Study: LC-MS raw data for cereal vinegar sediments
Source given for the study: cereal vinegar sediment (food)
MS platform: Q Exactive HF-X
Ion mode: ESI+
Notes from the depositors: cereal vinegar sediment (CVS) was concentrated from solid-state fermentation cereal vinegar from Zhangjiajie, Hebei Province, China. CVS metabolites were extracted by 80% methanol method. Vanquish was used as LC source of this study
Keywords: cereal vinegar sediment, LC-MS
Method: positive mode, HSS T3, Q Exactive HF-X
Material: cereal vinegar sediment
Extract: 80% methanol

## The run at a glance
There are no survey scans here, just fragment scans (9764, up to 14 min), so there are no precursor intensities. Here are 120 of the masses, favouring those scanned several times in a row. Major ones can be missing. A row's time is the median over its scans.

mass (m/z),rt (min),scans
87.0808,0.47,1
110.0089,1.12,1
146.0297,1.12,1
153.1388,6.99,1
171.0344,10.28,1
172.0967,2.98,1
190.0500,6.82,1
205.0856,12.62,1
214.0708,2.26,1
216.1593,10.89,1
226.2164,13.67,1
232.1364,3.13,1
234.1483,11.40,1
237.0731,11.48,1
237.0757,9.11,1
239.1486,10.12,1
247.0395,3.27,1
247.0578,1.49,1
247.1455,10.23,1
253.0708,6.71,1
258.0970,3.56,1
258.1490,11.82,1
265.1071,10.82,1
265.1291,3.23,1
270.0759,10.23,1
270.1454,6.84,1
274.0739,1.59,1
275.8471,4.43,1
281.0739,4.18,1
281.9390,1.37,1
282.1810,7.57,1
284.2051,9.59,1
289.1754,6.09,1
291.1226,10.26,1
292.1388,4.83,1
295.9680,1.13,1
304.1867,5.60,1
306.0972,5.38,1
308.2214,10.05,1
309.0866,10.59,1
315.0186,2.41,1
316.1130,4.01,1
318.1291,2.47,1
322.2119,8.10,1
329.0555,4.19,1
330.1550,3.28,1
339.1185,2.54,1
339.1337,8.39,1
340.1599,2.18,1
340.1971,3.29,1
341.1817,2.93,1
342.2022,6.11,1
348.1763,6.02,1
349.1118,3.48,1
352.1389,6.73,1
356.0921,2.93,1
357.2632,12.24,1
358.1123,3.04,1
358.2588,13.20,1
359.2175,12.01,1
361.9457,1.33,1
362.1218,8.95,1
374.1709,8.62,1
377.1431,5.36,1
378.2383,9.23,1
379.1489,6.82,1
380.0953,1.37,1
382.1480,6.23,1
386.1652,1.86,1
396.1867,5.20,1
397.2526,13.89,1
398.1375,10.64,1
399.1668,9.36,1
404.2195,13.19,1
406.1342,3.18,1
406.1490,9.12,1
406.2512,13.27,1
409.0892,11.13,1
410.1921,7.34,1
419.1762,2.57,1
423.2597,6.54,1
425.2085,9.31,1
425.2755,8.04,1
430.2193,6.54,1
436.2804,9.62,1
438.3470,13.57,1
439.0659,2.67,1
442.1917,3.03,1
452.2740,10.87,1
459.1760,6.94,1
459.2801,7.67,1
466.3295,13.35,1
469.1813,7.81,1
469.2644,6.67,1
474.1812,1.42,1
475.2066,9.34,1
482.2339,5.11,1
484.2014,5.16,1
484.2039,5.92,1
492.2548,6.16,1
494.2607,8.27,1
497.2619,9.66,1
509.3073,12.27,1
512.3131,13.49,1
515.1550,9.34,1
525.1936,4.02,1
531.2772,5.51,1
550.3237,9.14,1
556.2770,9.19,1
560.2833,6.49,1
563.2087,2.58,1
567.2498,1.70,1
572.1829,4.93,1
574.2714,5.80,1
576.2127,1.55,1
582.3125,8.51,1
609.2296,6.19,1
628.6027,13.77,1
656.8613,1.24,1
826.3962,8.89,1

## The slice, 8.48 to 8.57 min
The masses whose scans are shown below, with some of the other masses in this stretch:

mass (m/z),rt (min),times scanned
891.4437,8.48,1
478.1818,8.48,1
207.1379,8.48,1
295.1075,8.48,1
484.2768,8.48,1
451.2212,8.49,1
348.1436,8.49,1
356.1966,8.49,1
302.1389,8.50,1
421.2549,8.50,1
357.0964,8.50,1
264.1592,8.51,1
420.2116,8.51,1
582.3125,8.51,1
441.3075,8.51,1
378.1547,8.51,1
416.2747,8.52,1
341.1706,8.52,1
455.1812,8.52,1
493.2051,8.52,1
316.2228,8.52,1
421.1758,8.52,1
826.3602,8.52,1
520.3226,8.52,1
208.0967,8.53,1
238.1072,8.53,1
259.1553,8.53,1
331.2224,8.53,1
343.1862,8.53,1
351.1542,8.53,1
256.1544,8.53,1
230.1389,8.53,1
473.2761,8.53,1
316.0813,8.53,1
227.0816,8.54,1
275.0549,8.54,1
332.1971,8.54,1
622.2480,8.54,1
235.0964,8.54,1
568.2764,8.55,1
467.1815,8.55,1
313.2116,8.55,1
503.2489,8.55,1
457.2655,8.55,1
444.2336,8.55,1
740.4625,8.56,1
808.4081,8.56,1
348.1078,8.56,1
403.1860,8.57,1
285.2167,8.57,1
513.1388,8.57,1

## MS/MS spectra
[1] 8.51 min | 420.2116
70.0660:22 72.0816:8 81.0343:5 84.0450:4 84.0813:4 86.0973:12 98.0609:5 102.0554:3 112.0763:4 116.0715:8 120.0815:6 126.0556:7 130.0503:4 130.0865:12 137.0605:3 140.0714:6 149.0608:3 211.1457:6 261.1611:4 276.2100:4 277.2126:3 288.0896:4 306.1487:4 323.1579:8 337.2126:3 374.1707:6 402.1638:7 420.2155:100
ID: Neutral losses: C2H6O to 374.1707. Small ions: 130.0865 C6H12NO2+, 116.0715 C5H10NO2+, 86.0973 C5H12N+, 72.0816 C4H10N+, 70.0660 C4H8N+.

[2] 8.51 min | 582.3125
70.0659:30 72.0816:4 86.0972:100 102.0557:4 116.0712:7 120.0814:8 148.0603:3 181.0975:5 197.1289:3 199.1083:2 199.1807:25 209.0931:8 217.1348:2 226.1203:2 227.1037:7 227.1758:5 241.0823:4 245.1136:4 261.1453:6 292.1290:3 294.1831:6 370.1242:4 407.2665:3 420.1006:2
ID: Ion C27H44N5O9+, likely [M+H]+ of C27H43N5O9; structure open. (p = 0.85)

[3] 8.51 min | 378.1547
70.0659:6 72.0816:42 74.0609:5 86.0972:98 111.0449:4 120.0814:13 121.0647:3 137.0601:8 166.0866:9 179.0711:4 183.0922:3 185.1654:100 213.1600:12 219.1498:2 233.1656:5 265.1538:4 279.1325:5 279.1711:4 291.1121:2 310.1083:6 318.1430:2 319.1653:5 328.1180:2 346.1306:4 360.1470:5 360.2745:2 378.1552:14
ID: Small ions: 120.0814 C8H10N+, 86.0972 C5H12N+, 72.0816 C4H10N+, 70.0659 C4H8N+.

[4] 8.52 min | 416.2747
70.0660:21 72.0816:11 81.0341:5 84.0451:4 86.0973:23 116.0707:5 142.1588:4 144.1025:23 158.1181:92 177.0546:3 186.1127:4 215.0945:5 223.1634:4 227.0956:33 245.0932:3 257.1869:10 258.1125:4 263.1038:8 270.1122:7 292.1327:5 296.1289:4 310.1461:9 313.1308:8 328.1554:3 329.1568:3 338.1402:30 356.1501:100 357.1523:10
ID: Ion C20H38N3O6+, likely [M+H]+ of C20H37N3O6; structure open. This scan alone may not settle the call. (p = 0.75)

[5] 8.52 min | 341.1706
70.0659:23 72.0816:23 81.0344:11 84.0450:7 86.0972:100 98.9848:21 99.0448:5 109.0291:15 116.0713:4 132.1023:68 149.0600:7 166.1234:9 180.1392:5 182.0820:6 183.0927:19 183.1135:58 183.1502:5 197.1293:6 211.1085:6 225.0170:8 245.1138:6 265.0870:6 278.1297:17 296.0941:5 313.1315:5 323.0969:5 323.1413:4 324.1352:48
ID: Tentative composition C16H25N2O6+. Another ion of the same compound would help confirm this. (p = 0.64)

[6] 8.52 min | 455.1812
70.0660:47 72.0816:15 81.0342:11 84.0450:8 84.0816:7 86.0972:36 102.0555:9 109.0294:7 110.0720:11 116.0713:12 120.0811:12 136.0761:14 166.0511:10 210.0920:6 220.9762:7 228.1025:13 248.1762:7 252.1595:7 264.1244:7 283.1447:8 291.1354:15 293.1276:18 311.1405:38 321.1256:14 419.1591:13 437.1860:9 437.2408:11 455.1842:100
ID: Tentative composition C24H27N2O7+. (p = 0.53)

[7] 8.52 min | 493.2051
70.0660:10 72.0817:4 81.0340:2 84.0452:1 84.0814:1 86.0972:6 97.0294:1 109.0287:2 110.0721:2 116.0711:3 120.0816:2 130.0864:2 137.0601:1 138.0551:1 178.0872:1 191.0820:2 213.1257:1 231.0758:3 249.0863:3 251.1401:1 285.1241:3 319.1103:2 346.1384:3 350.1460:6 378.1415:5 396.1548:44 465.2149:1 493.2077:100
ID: Small ions: 120.0816 C8H10N+, 116.0711 C5H10NO2+, 86.0972 C5H12N+, 72.0817 C4H10N+, 70.0660 C4H8N+.

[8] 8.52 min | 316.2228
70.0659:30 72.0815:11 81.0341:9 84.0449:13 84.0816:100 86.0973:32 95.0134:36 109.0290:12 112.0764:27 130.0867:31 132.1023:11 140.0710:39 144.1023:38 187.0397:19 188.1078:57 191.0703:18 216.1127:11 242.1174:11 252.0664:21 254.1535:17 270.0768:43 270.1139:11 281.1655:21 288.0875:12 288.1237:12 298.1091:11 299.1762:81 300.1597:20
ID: Tentative composition C15H30N3O4+. This spectrum alone may not be enough to confirm it. (p = 0.65)

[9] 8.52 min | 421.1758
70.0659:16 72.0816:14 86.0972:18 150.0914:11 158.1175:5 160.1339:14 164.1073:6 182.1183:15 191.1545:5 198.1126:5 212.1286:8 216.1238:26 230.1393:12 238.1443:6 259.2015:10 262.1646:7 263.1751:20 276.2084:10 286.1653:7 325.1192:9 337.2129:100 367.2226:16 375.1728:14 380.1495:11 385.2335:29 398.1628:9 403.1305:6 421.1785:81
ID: Neutral losses: CH2O2 to 375.1728. Small ions: 160.1339 C8H18NO2+, 86.0972 C5H12N+, 72.0816 C4H10N+, 70.0659 C4H8N+.

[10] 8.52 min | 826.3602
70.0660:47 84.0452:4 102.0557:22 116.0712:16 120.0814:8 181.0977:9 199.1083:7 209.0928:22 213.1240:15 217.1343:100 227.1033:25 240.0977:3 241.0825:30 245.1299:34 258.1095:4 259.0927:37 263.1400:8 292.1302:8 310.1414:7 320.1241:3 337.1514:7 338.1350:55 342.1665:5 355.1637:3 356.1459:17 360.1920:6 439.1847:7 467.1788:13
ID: Small ions: 120.0814 C8H10N+, 116.0712 C5H10NO2+, 102.0557 C4H8NO2+, 70.0660 C4H8N+.

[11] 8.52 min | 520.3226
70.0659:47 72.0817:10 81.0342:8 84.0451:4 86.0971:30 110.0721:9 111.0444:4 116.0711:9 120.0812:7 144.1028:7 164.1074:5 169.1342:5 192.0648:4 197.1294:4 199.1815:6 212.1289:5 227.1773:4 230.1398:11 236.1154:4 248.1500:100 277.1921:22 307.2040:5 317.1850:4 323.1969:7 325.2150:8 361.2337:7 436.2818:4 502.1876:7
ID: Small ions: 116.0711 C5H10NO2+, 110.0721 C5H8N3+, 86.0971 C5H12N+, 72.0817 C4H10N+, 70.0659 C4H8N+.

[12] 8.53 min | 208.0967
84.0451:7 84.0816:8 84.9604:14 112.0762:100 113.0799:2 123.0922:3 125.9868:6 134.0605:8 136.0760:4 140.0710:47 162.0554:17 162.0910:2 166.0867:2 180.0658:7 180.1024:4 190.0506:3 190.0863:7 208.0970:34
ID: Ion formula C11H14NO3+; adduct and structure open. (p = 1.00)

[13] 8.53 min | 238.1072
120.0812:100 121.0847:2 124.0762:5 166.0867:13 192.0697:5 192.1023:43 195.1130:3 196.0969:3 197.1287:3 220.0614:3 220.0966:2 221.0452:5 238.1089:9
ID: Assigned product ions: 192.1023 C11H14NO2+, 166.0867 C9H12NO2+, 124.0762 C7H10NO+, 120.0812 C8H10N+. Ion formula C12H16NO4+; adduct and structure open. (p = 1.00)

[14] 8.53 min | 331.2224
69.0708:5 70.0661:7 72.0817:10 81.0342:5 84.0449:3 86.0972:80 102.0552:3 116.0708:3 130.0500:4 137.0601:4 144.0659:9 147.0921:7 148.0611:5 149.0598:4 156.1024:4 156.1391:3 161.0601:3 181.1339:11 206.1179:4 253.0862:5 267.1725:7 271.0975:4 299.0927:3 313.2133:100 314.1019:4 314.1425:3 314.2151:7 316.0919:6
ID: Ion C16H31N2O5+, likely [M+H]+ of C16H30N2O5; structure open. (p = 0.84)

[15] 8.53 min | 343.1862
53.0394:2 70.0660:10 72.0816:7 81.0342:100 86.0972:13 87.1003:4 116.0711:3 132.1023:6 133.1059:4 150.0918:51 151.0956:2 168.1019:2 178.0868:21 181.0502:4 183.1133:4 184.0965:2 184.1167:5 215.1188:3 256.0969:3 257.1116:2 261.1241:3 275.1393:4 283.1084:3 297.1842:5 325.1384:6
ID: Ion C16H27N2O6+, likely [M+H]+ of C16H26N2O6; structure open. This scan alone may not settle the call. (p = 0.87)

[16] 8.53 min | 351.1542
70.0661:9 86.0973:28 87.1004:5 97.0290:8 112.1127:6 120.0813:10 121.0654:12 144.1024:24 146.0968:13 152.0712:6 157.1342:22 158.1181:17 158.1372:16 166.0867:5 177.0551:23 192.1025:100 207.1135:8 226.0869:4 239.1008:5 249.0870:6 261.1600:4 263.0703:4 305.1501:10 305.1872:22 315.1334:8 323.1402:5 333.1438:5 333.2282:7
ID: Small ions: 158.1181 C8H16NO2+, 157.1342 C8H17N2O+, 146.0968 C10H12N+, 144.1024 C7H14NO2+, 86.0973 C5H12N+. Tentative formulas, best first: C17H23N2O6+ 0.62. Top candidate: [M+H]+ of C17H22N2O6.

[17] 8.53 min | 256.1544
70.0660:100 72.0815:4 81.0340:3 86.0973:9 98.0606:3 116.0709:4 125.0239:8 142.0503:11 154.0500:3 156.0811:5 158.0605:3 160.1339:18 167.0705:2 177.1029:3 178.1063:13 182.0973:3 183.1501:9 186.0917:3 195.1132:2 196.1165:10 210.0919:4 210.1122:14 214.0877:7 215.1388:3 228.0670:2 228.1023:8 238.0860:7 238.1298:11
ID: Tentative composition C13H22NO4+. Another ion of the same compound would help confirm this. (p = 0.89)

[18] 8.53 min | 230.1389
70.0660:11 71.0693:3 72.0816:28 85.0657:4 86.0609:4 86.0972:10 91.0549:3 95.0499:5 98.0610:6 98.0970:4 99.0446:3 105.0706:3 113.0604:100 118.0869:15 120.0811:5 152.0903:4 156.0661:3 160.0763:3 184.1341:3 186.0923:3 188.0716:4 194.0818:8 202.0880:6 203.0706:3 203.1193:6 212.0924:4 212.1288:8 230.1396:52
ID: Ion formula C11H20NO4+; adduct and structure open. (p = 1.00) Class: Carboxylic acids and derivatives.

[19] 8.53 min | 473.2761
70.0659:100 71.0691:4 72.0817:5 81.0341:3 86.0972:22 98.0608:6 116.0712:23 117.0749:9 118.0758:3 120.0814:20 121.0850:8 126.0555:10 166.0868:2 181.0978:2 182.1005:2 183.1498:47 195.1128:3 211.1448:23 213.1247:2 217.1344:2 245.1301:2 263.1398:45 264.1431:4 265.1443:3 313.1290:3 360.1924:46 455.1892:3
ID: Ion C25H37N4O5+, likely [M+H]+ of C25H36N4O5; structure open. (p = 0.97).
Possible structures for C25H36N4O5 [M+H]+ (probability):
CCC(C)C(N)C(=O)N1CCCC1C(=O)N1CCCC1C(=O)NC(Cc1ccccc1)C(=O)O (in silico), p=0.12
CC(C)CC(N)C(=O)N1CCCC1C(=O)N1CCCC1C(=O)NC(Cc1ccccc1)C(=O)O (in silico), p=0.06
not listed, p=0.82

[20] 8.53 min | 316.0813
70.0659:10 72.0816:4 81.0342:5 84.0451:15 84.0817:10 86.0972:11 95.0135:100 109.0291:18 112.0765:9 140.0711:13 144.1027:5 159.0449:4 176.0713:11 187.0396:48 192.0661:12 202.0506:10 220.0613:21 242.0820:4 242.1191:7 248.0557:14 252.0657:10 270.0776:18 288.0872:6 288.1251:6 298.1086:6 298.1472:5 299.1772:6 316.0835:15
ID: Fragment formulas: 220.0613 C11H10NO4+, 187.0396 C11H7O3+, 95.0135 C5H3O2+. Ion C16H14NO6+, likely [M+H]+ of C16H13NO6; structure open. (p = 0.83)

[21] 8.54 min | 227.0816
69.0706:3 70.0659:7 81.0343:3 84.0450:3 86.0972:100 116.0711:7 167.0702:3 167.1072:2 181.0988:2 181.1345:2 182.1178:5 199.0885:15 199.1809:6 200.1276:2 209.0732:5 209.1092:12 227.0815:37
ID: Neutral losses: CO to 199.0885. Tentative composition C13H11N2O2+. This scan alone may not settle the call. Much of the strong signal is not assigned to this ion.

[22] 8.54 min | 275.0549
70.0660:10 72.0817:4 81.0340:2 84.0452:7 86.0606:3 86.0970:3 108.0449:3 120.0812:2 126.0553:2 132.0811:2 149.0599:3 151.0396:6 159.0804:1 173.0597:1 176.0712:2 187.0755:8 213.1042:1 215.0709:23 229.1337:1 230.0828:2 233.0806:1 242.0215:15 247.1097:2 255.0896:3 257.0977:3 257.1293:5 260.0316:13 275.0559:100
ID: Probably not a sample metabolite as such: calcium adduct ion, CaC8H15N2O6+. (p = 0.61)

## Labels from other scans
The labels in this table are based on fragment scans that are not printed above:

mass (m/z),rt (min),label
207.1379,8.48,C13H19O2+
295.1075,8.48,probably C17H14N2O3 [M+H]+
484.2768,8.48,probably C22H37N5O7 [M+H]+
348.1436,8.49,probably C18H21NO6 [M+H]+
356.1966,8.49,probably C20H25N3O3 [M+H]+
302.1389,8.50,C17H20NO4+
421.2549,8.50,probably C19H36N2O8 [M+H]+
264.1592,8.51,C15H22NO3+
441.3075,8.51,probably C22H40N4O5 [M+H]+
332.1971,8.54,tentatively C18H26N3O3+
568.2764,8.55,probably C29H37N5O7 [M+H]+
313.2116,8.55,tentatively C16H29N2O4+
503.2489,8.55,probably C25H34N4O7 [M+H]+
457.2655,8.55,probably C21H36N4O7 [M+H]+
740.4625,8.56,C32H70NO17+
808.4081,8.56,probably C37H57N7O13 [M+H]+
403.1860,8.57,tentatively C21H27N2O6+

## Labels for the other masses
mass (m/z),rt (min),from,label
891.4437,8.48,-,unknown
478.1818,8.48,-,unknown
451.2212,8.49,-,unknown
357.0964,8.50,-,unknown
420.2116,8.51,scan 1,unknown
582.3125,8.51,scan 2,probably C27H43N5O9 [M+H]+
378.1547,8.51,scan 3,unknown
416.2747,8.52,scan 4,probably C20H37N3O6 [M+H]+
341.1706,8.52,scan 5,tentatively C16H25N2O6+
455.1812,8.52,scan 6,tentatively C24H27N2O7+
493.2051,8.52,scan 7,unknown
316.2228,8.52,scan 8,tentatively C15H30N3O4+
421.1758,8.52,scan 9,unknown
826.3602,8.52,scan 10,unknown
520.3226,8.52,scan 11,unknown
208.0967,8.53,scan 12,C11H14NO3+
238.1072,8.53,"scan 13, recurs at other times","C12H16NO4+ (perhaps background, or a peak's tail)"
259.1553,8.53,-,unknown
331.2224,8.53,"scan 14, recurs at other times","probably C16H30N2O5 [M+H]+ (perhaps background, or a peak's tail)"
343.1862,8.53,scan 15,probably C16H26N2O6 [M+H]+
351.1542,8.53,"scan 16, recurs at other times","unknown (perhaps background, or a peak's tail)"
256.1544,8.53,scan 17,tentatively C13H22NO4+
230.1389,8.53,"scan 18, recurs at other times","C11H20NO4+ (perhaps background, or a peak's tail)"
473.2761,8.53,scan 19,probably C25H36N4O5 [M+H]+
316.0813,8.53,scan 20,probably C16H13NO6 [M+H]+
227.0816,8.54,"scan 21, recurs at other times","tentatively C13H11N2O2+ (the spectrum may be mixed) (perhaps background, or a peak's tail)"
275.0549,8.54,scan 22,probably a calcium adduct ion
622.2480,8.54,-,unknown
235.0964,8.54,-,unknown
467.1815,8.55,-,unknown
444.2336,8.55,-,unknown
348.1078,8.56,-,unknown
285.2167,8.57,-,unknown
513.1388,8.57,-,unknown